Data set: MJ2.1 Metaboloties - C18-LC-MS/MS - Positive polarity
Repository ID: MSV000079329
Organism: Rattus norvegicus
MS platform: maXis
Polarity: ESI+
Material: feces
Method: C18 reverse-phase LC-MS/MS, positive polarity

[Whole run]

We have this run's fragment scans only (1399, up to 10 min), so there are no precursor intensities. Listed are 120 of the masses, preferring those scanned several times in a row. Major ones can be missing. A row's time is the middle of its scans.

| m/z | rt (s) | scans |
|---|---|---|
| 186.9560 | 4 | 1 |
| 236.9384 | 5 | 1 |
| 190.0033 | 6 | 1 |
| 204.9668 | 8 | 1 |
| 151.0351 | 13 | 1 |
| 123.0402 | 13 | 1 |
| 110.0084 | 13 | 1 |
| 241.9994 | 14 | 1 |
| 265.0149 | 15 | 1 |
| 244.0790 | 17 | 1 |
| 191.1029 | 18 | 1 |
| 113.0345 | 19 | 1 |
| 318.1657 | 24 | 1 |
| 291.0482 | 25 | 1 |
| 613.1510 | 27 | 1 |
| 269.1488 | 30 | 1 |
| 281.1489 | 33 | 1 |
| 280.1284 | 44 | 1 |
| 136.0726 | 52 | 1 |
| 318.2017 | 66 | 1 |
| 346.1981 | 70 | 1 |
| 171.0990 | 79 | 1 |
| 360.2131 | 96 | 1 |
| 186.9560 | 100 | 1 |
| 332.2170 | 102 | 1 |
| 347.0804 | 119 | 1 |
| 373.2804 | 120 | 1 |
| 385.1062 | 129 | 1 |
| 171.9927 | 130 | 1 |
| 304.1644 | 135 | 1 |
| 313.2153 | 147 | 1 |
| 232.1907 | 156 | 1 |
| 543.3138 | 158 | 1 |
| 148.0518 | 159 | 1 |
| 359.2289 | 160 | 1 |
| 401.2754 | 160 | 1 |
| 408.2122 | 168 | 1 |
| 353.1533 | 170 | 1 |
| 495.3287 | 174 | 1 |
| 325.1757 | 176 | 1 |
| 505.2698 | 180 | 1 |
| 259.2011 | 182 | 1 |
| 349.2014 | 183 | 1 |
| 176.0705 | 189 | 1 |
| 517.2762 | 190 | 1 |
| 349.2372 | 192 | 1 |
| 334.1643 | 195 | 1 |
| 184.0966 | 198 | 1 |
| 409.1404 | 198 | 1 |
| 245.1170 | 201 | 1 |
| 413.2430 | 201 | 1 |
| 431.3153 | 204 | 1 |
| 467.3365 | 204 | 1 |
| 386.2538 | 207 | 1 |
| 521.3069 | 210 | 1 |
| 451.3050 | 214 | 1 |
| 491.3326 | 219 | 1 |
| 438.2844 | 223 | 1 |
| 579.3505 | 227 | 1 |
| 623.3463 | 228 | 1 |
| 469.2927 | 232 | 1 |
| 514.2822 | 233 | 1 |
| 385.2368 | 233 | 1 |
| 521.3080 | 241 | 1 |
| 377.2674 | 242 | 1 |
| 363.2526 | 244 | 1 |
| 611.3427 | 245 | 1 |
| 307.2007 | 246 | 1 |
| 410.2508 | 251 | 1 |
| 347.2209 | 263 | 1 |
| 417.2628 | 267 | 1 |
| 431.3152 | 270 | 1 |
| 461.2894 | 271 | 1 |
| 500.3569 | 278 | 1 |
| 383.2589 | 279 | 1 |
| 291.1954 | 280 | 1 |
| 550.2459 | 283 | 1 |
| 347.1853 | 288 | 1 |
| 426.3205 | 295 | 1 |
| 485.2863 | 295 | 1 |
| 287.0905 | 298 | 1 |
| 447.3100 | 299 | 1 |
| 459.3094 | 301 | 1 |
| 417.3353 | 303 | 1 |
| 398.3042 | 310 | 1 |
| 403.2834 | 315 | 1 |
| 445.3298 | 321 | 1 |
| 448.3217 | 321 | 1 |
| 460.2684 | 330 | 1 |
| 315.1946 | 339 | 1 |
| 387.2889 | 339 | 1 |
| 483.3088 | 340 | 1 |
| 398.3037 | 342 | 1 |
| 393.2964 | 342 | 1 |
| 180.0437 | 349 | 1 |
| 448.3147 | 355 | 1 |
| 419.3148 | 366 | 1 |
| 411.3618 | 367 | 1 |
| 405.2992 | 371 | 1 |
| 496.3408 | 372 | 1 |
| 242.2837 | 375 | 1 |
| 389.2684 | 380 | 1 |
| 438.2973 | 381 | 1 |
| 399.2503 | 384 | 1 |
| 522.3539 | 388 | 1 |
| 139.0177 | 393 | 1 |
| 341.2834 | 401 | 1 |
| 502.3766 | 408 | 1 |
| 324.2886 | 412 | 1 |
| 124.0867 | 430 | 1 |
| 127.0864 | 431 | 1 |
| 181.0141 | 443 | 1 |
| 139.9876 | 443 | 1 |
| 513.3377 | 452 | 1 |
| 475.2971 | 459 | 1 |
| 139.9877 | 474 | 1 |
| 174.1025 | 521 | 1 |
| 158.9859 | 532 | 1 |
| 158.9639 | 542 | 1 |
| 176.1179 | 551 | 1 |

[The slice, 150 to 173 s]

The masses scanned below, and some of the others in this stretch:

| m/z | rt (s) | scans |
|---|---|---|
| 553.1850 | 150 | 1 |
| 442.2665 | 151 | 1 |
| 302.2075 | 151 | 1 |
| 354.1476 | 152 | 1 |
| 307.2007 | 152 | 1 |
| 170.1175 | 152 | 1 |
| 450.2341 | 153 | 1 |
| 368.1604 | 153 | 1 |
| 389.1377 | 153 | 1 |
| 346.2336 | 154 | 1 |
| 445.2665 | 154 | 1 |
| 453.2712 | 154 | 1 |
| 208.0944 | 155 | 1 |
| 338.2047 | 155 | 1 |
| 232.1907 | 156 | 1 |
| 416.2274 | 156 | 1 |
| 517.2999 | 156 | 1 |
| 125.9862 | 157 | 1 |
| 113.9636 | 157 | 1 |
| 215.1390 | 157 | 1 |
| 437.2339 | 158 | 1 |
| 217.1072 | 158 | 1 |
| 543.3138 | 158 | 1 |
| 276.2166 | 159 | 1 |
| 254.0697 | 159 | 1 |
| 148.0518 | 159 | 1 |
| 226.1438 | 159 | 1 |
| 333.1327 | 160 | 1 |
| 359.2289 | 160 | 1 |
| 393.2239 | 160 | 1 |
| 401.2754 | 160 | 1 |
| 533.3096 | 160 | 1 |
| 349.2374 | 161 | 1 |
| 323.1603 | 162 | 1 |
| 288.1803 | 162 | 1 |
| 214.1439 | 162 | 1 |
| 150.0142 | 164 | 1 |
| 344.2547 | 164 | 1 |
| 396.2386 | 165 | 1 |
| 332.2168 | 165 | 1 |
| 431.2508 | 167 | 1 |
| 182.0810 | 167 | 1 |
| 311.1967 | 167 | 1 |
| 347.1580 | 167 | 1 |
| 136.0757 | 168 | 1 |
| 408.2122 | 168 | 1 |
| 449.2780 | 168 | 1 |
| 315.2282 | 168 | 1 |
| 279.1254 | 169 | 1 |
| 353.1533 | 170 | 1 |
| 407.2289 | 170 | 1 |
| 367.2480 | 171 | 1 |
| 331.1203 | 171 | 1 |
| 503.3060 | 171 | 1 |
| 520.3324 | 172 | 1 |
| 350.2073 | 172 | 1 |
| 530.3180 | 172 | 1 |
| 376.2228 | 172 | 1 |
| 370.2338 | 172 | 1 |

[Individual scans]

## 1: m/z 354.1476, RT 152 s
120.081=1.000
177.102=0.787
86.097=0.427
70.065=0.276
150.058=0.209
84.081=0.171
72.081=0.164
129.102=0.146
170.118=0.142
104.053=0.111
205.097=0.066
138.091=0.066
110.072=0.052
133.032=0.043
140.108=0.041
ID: Likely formula C16H23N3O4S ([M+H]+, ion C16H24N3O4S+). Likely class: Carboxylic acids and derivatives.
Assigned peaks: 205.097: C11H13N2O2+; 177.102: C10H13N2O+; 170.118: C9H16NO2+; 150.058: C5H12NO2S+; 140.108: C8H14NO+; 138.091: C8H12NO+; 133.032: C5H9O2S+; 129.102: C6H13N2O+; 120.081: C8H10N+; 110.072: C5H8N3+; 104.053: C4H10NS+; 86.097: C5H12N+; 84.081: C5H10N+; 72.081: C4H10N+; 70.065: C4H8N+

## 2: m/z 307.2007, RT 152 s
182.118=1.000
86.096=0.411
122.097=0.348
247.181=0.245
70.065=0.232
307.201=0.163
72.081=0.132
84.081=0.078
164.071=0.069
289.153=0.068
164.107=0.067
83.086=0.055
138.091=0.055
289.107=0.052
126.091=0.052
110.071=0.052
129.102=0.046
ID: Likely formula C17H26N2O3 ([M+H]+, ion C17H27N2O3+). This scan alone may not settle the call.
Assigned peaks: 307.201: precursor; 247.181: C15H23N2O+; 182.118: C10H16NO2+; 164.107: C10H14NO+; 164.071: C9H10NO2+; 138.091: C8H12NO+; 129.102: C6H13N2O+; 126.091: C7H12NO+; 122.097: C8H12N+; 86.096: C5H12N+; 84.081: C5H10N+; 83.086: C6H11+; 72.081: C4H10N+; 70.065: C4H8N+

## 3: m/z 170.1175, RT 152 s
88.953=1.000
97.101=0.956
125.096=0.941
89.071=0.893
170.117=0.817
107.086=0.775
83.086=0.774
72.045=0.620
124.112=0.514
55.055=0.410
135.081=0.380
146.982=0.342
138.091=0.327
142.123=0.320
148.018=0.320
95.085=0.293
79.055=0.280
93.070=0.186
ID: Ion formula C9H16NO2+; adduct and structure open.
Assigned peaks: 170.117: precursor; 142.123: C8H16NO+; 138.091: C8H12NO+; 135.081: C9H11O+; 125.096: C8H13O+; 124.112: C8H14N+; 107.086: C8H11+; 97.101: C7H13+; 95.085: C7H11+; 93.070: C7H9+; 83.086: C6H11+; 79.055: C6H7+; 72.045: C3H6NO+; 55.055: C4H7+

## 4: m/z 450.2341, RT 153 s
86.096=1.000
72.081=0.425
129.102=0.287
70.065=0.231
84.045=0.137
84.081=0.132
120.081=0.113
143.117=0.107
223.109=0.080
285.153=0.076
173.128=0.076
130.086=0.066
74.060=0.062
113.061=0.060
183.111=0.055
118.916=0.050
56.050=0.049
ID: Likely formula C21H31N5O6 ([M+H]+, ion C21H32N5O6+).
Assigned peaks: 173.128: C8H17N2O2+; 143.117: C7H15N2O+; 130.086: C6H12NO2+; 129.102: C6H13N2O+; 120.081: C8H10N+; 86.096: C5H12N+; 84.081: C5H10N+; 84.045: C4H6NO+; 74.060: C3H8NO+; 72.081: C4H10N+; 70.065: C4H8N+; 56.050: C3H6N+

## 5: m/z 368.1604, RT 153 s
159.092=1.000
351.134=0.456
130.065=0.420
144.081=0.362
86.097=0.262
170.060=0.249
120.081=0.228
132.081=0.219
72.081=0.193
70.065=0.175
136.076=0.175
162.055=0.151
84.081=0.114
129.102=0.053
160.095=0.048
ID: [M+H]+ of C20H21N3O4; probably Tryptophyltyrosine, NC(Cc1c[nH]c2ccccc12)C(=O)NC(Cc1ccc(O)cc1)C(=O)O or a near isomer. Likely class: Carboxylic acids and derivatives.
Assigned peaks: 351.134: C20H19N2O4+; 170.060: C11H8NO+; 162.055: C9H8NO2+; 159.092: C10H11N2+; 144.081: C10H10N+; 136.076: C8H10NO+; 132.081: C9H10N+; 130.065: C9H8N+; 129.102: C6H13N2O+; 120.081: C8H10N+; 86.097: C5H12N+; 84.081: C5H10N+; 72.081: C4H10N+; 70.065: C4H8N+

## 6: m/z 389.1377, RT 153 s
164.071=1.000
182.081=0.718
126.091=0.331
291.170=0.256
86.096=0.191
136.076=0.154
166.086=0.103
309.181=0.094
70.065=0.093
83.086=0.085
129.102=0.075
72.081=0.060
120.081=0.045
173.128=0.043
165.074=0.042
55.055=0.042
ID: Fragments with one fitting formula: 136.076 C8H10NO+, 129.102 C6H13N2O+, 126.091 C7H12NO+, 86.096 C5H12N+, 83.086 C6H11+, 72.081 C4H10N+, 70.065 C4H8N+. Ranked ion formulas (unconfirmed): C16H25N2O7S+ 0.34. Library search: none.

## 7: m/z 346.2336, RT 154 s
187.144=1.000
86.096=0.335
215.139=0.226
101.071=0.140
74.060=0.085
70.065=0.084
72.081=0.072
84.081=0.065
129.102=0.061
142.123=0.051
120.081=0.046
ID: Likely formula C16H31N3O5 ([M+H]+, ion C16H32N3O5+).
Ranked candidates for C16H31N3O5 [M+H]+: Thr-Ile-Ile, CCC(C)C(NC(=O)C(NC(=O)C(N)C(C)O)C(C)CC)C(=O)O, p=0.13; Thr-Ile-Leu, CCC(C)C(NC(=O)C(N)C(C)O)C(=O)NC(CC(C)C)C(=O)O, p=0.07; Thr-Leu-Ile, CCC(C)C(NC(=O)C(CC(C)C)NC(=O)C(N)C(C)O)C(=O)O, p=0.05; other, p=0.75
Assigned peaks: 215.139: C10H19N2O3+; 187.144: C9H19N2O2+; 142.123: C8H16NO+; 129.102: C6H13N2O+; 120.081: C8H10N+; 101.071: C4H9N2O+; 86.096: C5H12N+; 84.081: C5H10N+; 74.060: C3H8NO+; 72.081: C4H10N+; 70.065: C4H8N+

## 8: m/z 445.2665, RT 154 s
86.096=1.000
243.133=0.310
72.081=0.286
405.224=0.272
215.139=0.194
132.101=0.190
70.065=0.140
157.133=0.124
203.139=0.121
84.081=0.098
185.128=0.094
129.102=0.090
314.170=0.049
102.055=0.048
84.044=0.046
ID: Likely formula C20H36N4O7 ([M+H]+, ion C20H37N4O7+).
Assigned peaks: 314.170: C14H24N3O5+; 243.133: C11H19N2O4+; 215.139: C10H19N2O3+; 203.139: C9H19N2O3+; 185.128: C9H17N2O2+; 157.133: C8H17N2O+; 132.101: C6H14NO2+; 129.102: C6H13N2O+; 102.055: C4H8NO2+; 86.096: C5H12N+; 84.081: C5H10N+; 84.044: C4H6NO+; 72.081: C4H10N+; 70.065: C4H8N+

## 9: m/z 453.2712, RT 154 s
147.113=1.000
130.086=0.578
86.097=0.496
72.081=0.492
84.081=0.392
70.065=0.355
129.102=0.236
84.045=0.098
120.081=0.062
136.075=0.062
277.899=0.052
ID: Fragments with one fitting formula: 147.113 C6H15N2O2+, 130.086 C6H12NO2+, 120.081 C8H10N+, 86.097 C5H12N+, 84.081 C5H10N+, 84.045 C4H6NO+, 72.081 C4H10N+, 70.065 C4H8N+. No confident formula. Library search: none.

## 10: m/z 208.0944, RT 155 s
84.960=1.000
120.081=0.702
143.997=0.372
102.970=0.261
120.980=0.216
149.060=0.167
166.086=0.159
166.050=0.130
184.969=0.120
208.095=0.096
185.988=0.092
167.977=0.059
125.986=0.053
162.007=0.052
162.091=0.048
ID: Ion formula C9H15NNaO3+; adduct and structure open. This ion alone may not settle the call. Much of the strong signal is not assigned to this ion.

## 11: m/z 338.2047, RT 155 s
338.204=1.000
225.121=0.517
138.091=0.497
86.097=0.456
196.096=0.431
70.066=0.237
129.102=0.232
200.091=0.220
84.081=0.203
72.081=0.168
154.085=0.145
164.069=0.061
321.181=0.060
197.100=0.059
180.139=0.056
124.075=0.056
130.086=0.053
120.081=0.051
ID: Likely formula C15H29N3O4 ([M+Na]+, ion C15H29N3NaO4+). This ion alone may not settle the call.
Assigned peaks: 338.204: precursor; 225.121: C9H18N2NaO3+; 200.091: C9H14NO4+; 196.096: C10H14NO3+; 180.139: C11H18NO+; 154.085: C6H13NNaO2+; 138.091: C8H12NO+; 130.086: C6H12NO2+; 129.102: C6H13N2O+; 124.075: C7H10NO+; 120.081: C8H10N+; 86.097: C5H12N+; 84.081: C5H10N+; 72.081: C4H10N+; 70.066: C4H8N+

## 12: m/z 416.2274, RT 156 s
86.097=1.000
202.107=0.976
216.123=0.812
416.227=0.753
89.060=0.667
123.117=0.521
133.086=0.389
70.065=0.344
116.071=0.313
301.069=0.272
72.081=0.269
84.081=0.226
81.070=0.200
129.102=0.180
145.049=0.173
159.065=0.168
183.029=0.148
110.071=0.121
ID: Likely formula C20H33NO8 ([M+H]+, ion C20H34NO8+). This scan alone may not settle the call.
Assigned peaks: 416.227: precursor; 216.123: C10H18NO4+; 202.107: C9H16NO4+; 183.029: C8H7O5+; 159.065: C7H11O4+; 145.049: C6H9O4+; 133.086: C6H13O3+; 123.117: C9H15+; 116.071: C5H10NO2+; 89.060: C4H9O2+; 86.097: C5H12N+; 84.081: C5H10N+; 81.070: C6H9+; 72.081: C4H10N+; 70.065: C4H8N+

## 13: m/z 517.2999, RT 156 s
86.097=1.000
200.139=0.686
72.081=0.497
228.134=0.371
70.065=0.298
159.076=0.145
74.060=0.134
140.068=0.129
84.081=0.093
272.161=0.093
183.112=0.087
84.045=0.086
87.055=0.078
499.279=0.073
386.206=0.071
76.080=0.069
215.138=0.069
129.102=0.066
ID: Ion formula probably C22H41N6O8+.
Assigned peaks: 272.161: C12H22N3O4+; 228.134: C10H18N3O3+; 200.139: C9H18N3O2+; 183.112: C9H15N2O2+; 159.076: C6H11N2O3+; 140.068: C5H8N4O+•; 129.102: C6H13N2O+; 87.055: C3H7N2O+; 86.097: C5H12N+; 84.081: C5H10N+; 84.045: C4H6NO+; 74.060: C3H8NO+; 72.081: C4H10N+; 70.065: C4H8N+

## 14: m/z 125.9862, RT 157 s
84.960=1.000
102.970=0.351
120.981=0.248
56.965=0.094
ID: Reads as calcium adduct ion (CaC3H4NO2+).

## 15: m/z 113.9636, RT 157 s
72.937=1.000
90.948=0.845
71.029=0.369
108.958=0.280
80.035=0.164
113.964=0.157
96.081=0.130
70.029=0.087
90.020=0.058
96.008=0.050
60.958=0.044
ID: Reads as iron adduct ion (FeC2H4NO+).

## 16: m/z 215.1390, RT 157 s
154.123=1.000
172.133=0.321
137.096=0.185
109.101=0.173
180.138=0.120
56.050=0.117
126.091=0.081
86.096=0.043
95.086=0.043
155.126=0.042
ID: [M+H]+ of C10H18N2O3, probably Dethiobiotin, CC1NC(=O)NC1CCCCCC(=O)O.
Ranked candidates for C10H18N2O3 [M+H]+: Dethiobiotin, CC1NC(=O)NC1CCCCCC(=O)O, p=0.76; other, p=0.24
Assigned peaks: 172.133: C9H18NO2+; 154.123: C9H16NO+; 137.096: C9H13O+; 126.091: C7H12NO+; 109.101: C8H13+; 95.086: C7H11+; 86.096: C5H12N+; 56.050: C3H6N+

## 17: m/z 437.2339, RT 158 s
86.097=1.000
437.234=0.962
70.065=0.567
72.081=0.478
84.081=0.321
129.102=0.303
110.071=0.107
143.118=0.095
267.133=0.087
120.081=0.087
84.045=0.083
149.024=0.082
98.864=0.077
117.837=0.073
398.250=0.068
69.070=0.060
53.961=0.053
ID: Fragments with one fitting formula: 143.118 C7H15N2O+, 129.102 C6H13N2O+, 120.081 C8H10N+, 110.071 C5H8N3+, 86.097 C5H12N+, 84.081 C5H10N+, 84.045 C4H6NO+, 72.081 C4H10N+, 70.065 C4H8N+, 69.070 C5H9+. No confident formula. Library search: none.

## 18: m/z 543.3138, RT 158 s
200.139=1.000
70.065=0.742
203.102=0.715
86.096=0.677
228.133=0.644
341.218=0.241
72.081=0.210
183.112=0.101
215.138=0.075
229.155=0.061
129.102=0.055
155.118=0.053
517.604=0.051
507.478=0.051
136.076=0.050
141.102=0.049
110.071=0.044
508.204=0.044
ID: Likely formula C24H42N6O8 ([M+H]+, ion C24H43N6O8+). Likely class: Polypeptides.
Assigned peaks: 229.155: C11H21N2O3+; 228.133: C10H18N3O3+; 215.138: C10H19N2O3+; 203.102: C8H15N2O4+; 200.139: C9H18N3O2+; 183.112: C9H15N2O2+; 155.118: C8H15N2O+; 141.102: C7H13N2O+; 136.076: C8H10NO+; 129.102: C6H13N2O+; 110.071: C5H8N3+; 86.096: C5H12N+; 72.081: C4H10N+; 70.065: C4H8N+

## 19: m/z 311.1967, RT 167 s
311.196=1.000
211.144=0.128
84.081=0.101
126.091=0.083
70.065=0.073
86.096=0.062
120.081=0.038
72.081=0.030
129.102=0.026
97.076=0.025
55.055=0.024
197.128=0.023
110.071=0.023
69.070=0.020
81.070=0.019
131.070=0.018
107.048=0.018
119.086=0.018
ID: Ion formula probably C16H27N2O4+. This scan alone may not settle the call.
Assigned peaks: 311.196: precursor; 211.144: C11H19N2O2+; 197.128: C10H17N2O2+; 131.070: C6H11O3+; 129.102: C6H13N2O+; 126.091: C7H12NO+; 120.081: C8H10N+; 119.086: C9H11+; 107.048: C7H7O+; 97.076: C5H9N2+; 86.096: C5H12N+; 84.081: C5H10N+; 81.070: C6H9+; 72.081: C4H10N+; 70.065: C4H8N+; 69.070: C5H9+; 55.055: C4H7+

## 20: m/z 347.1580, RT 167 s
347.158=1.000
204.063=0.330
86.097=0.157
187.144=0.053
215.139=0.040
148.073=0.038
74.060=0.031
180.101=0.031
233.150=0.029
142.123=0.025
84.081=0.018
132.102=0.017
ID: Fragments with one fitting formula: 142.123 C8H16NO+, 132.102 C6H14NO2+, 86.097 C5H12N+, 84.081 C5H10N+, 74.060 C3H8NO+. No confident formula. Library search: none.

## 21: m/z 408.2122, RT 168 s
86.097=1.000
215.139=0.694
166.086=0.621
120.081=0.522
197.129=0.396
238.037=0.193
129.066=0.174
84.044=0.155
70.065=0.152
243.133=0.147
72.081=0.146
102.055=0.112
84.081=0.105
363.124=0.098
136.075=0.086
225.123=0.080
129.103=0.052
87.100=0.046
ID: Tentatively Glu-Ile-Phe, CCC(C)C(NC(=O)C(N)CCC(=O)O)C(=O)NC(Cc1ccccc1)C(=O)O or a related isomer (C20H29N3O6, [M+H]+). Likely class: Polypeptides.
Assigned peaks: 243.133: C11H19N2O4+; 225.123: C11H17N2O3+; 215.139: C10H19N2O3+; 197.129: C10H17N2O2+; 166.086: C9H12NO2+; 136.075: C8H10NO+; 129.103: C6H13N2O+; 129.066: C5H9N2O2+; 120.081: C8H10N+; 102.055: C4H8NO2+; 86.097: C5H12N+; 84.081: C5H10N+; 84.044: C4H6NO+; 72.081: C4H10N+; 70.065: C4H8N+

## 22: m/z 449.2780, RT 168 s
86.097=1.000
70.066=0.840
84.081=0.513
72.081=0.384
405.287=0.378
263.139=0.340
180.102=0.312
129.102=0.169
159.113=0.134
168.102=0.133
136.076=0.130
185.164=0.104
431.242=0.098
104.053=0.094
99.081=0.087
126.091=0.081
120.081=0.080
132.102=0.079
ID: Precursor loses CO2 to 405.287. Fragments with one fitting formula: 136.076 C8H10NO+, 132.102 C6H14NO2+, 126.091 C7H12NO+, 120.081 C8H10N+, 99.081 C6H11O+, 86.097 C5H12N+, 84.081 C5H10N+, 72.081 C4H10N+, 70.066 C4H8N+. No confident formula. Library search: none.

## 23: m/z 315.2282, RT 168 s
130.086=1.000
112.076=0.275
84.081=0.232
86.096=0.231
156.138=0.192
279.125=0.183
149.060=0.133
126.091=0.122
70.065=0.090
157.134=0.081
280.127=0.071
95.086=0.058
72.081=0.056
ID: Ion formula probably C16H31N2O4+. This spectrum alone may not be enough to confirm it.
Assigned peaks: 157.134: C8H17N2O+; 156.138: C9H18NO+; 149.060: C9H9O2+; 130.086: C6H12NO2+; 126.091: C7H12NO+; 112.076: C6H10NO+; 95.086: C7H11+; 86.096: C5H12N+; 84.081: C5H10N+; 72.081: C4H10N+; 70.065: C4H8N+

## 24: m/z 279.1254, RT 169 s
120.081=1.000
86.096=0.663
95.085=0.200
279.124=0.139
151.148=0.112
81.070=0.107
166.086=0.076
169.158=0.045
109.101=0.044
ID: Fragments with one fitting formula: 151.148 C11H19+, 120.081 C8H10N+, 95.085 C7H11+, 86.096 C5H12N+, 81.070 C6H9+. Ranked ion formulas (unconfirmed): C15H20ClN2O+ 0.27. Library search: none.

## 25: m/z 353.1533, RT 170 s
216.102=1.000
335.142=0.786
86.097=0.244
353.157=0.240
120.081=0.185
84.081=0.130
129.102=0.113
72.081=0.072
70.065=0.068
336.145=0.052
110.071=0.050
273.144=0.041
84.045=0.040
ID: Fragments with one fitting formula: 129.102 C6H13N2O+, 120.081 C8H10N+, 86.097 C5H12N+, 84.081 C5H10N+, 72.081 C4H10N+, 70.065 C4H8N+. Ranked ion formulas (unconfirmed): C17H25N2O4S+ 0.33. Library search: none.

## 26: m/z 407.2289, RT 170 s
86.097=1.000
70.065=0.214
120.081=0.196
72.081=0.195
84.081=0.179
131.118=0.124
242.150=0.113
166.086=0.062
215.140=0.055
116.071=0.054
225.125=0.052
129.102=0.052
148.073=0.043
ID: Likely formula C20H30N4O5 ([M+H]+, ion C20H31N4O5+).
Ranked candidates for C20H30N4O5 [M+H]+: Leu-Gln-Phe, CC(C)CC(N)C(=O)NC(CCC(N)=O)C(=O)NC(Cc1ccccc1)C(=O)O, p=0.27; Ile-Gln-Phe, CCC(C)C(N)C(=O)NC(CCC(N)=O)C(=O)NC(Cc1ccccc1)C(=O)O, p=0.03; other, p=0.70
Assigned peaks: 242.150: C11H20N3O3+; 215.140: C10H19N2O3+; 166.086: C9H12NO2+; 131.118: C6H15N2O+; 129.102: C6H13N2O+; 120.081: C8H10N+; 116.071: C5H10NO2+; 86.097: C5H12N+; 84.081: C5H10N+; 72.081: C4H10N+; 70.065: C4H8N+

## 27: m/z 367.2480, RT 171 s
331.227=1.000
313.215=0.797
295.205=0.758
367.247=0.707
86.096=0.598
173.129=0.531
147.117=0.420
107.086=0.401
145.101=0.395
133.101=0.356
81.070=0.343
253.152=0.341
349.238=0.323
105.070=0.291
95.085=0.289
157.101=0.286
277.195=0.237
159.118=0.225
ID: Precursor loses H2O to 349.238, 2 H2O to 331.227. Fragments with one fitting formula: 157.101 C12H13+, 147.117 C11H15+, 145.101 C11H13+, 133.101 C10H13+, 107.086 C8H11+, 105.070 C8H9+, 95.085 C7H11+, 86.096 C5H12N+, 81.070 C6H9+. No confident formula. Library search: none.

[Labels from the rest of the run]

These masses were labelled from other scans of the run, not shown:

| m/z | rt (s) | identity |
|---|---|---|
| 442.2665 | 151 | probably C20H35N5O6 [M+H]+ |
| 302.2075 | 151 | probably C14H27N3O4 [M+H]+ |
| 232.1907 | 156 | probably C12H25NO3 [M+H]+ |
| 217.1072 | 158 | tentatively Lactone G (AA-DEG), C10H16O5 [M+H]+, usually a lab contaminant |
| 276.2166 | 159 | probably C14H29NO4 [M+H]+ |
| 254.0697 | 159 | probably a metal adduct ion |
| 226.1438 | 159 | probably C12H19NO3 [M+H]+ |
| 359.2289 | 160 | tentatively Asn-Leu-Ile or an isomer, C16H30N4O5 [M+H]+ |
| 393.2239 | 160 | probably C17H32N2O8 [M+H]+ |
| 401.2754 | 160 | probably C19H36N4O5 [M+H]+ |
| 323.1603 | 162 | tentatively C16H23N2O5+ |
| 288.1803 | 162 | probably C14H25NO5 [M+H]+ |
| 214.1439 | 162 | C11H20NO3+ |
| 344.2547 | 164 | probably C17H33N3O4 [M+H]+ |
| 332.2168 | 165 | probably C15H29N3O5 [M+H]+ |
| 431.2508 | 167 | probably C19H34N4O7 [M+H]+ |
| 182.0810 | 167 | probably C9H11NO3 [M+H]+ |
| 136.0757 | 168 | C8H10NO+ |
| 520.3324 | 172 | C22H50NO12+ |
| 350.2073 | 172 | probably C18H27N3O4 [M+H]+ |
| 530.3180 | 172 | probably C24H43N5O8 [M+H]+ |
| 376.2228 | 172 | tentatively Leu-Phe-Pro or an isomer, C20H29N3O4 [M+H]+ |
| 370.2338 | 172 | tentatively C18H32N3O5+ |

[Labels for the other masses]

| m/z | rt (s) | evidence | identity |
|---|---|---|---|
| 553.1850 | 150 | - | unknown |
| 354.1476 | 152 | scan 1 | probably C16H23N3O4S [M+H]+ |
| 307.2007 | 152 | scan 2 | probably C17H26N2O3 [M+H]+ |
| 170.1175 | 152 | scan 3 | C9H16NO2+ |
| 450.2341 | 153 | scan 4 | probably C21H31N5O6 [M+H]+ |
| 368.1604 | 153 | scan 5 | likely Tryptophyltyrosine or an isomer, C20H21N3O4 [M+H]+ |
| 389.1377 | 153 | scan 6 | unknown |
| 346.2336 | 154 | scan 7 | probably C16H31N3O5 [M+H]+ |
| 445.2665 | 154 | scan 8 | probably C20H36N4O7 [M+H]+ |
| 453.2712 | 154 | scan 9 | unknown |
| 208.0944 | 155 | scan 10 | probably C9H15NNaO3+ (the spectrum may be mixed) |
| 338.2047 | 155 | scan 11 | probably C15H29N3O4 [M+Na]+ |
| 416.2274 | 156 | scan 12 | probably C20H33NO8 [M+H]+ |
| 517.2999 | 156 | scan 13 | tentatively C22H41N6O8+ |
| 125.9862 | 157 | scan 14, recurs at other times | probably a calcium adduct ion (perhaps background, or a peak's tail) |
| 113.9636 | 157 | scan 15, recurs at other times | probably an iron adduct ion (perhaps background, or a peak's tail) |
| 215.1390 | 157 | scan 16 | likely Dethiobiotin, C10H18N2O3 [M+H]+ |
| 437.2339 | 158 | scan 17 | unknown |
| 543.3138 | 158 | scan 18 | probably C24H42N6O8 [M+H]+ |
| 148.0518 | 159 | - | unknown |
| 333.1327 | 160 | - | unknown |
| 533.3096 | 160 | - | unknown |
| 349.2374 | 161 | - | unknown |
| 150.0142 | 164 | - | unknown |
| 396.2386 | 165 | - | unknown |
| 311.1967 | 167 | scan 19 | tentatively C16H27N2O4+ |
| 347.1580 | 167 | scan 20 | unknown |
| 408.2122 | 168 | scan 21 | tentatively Glu-Ile-Phe or an isomer, C20H29N3O6 [M+H]+ |
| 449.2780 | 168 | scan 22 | unknown |
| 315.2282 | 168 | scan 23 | tentatively C16H31N2O4+ |
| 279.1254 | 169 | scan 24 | unknown |
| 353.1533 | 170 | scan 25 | unknown |
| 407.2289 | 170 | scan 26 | probably C20H30N4O5 [M+H]+ |
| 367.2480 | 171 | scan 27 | unknown |
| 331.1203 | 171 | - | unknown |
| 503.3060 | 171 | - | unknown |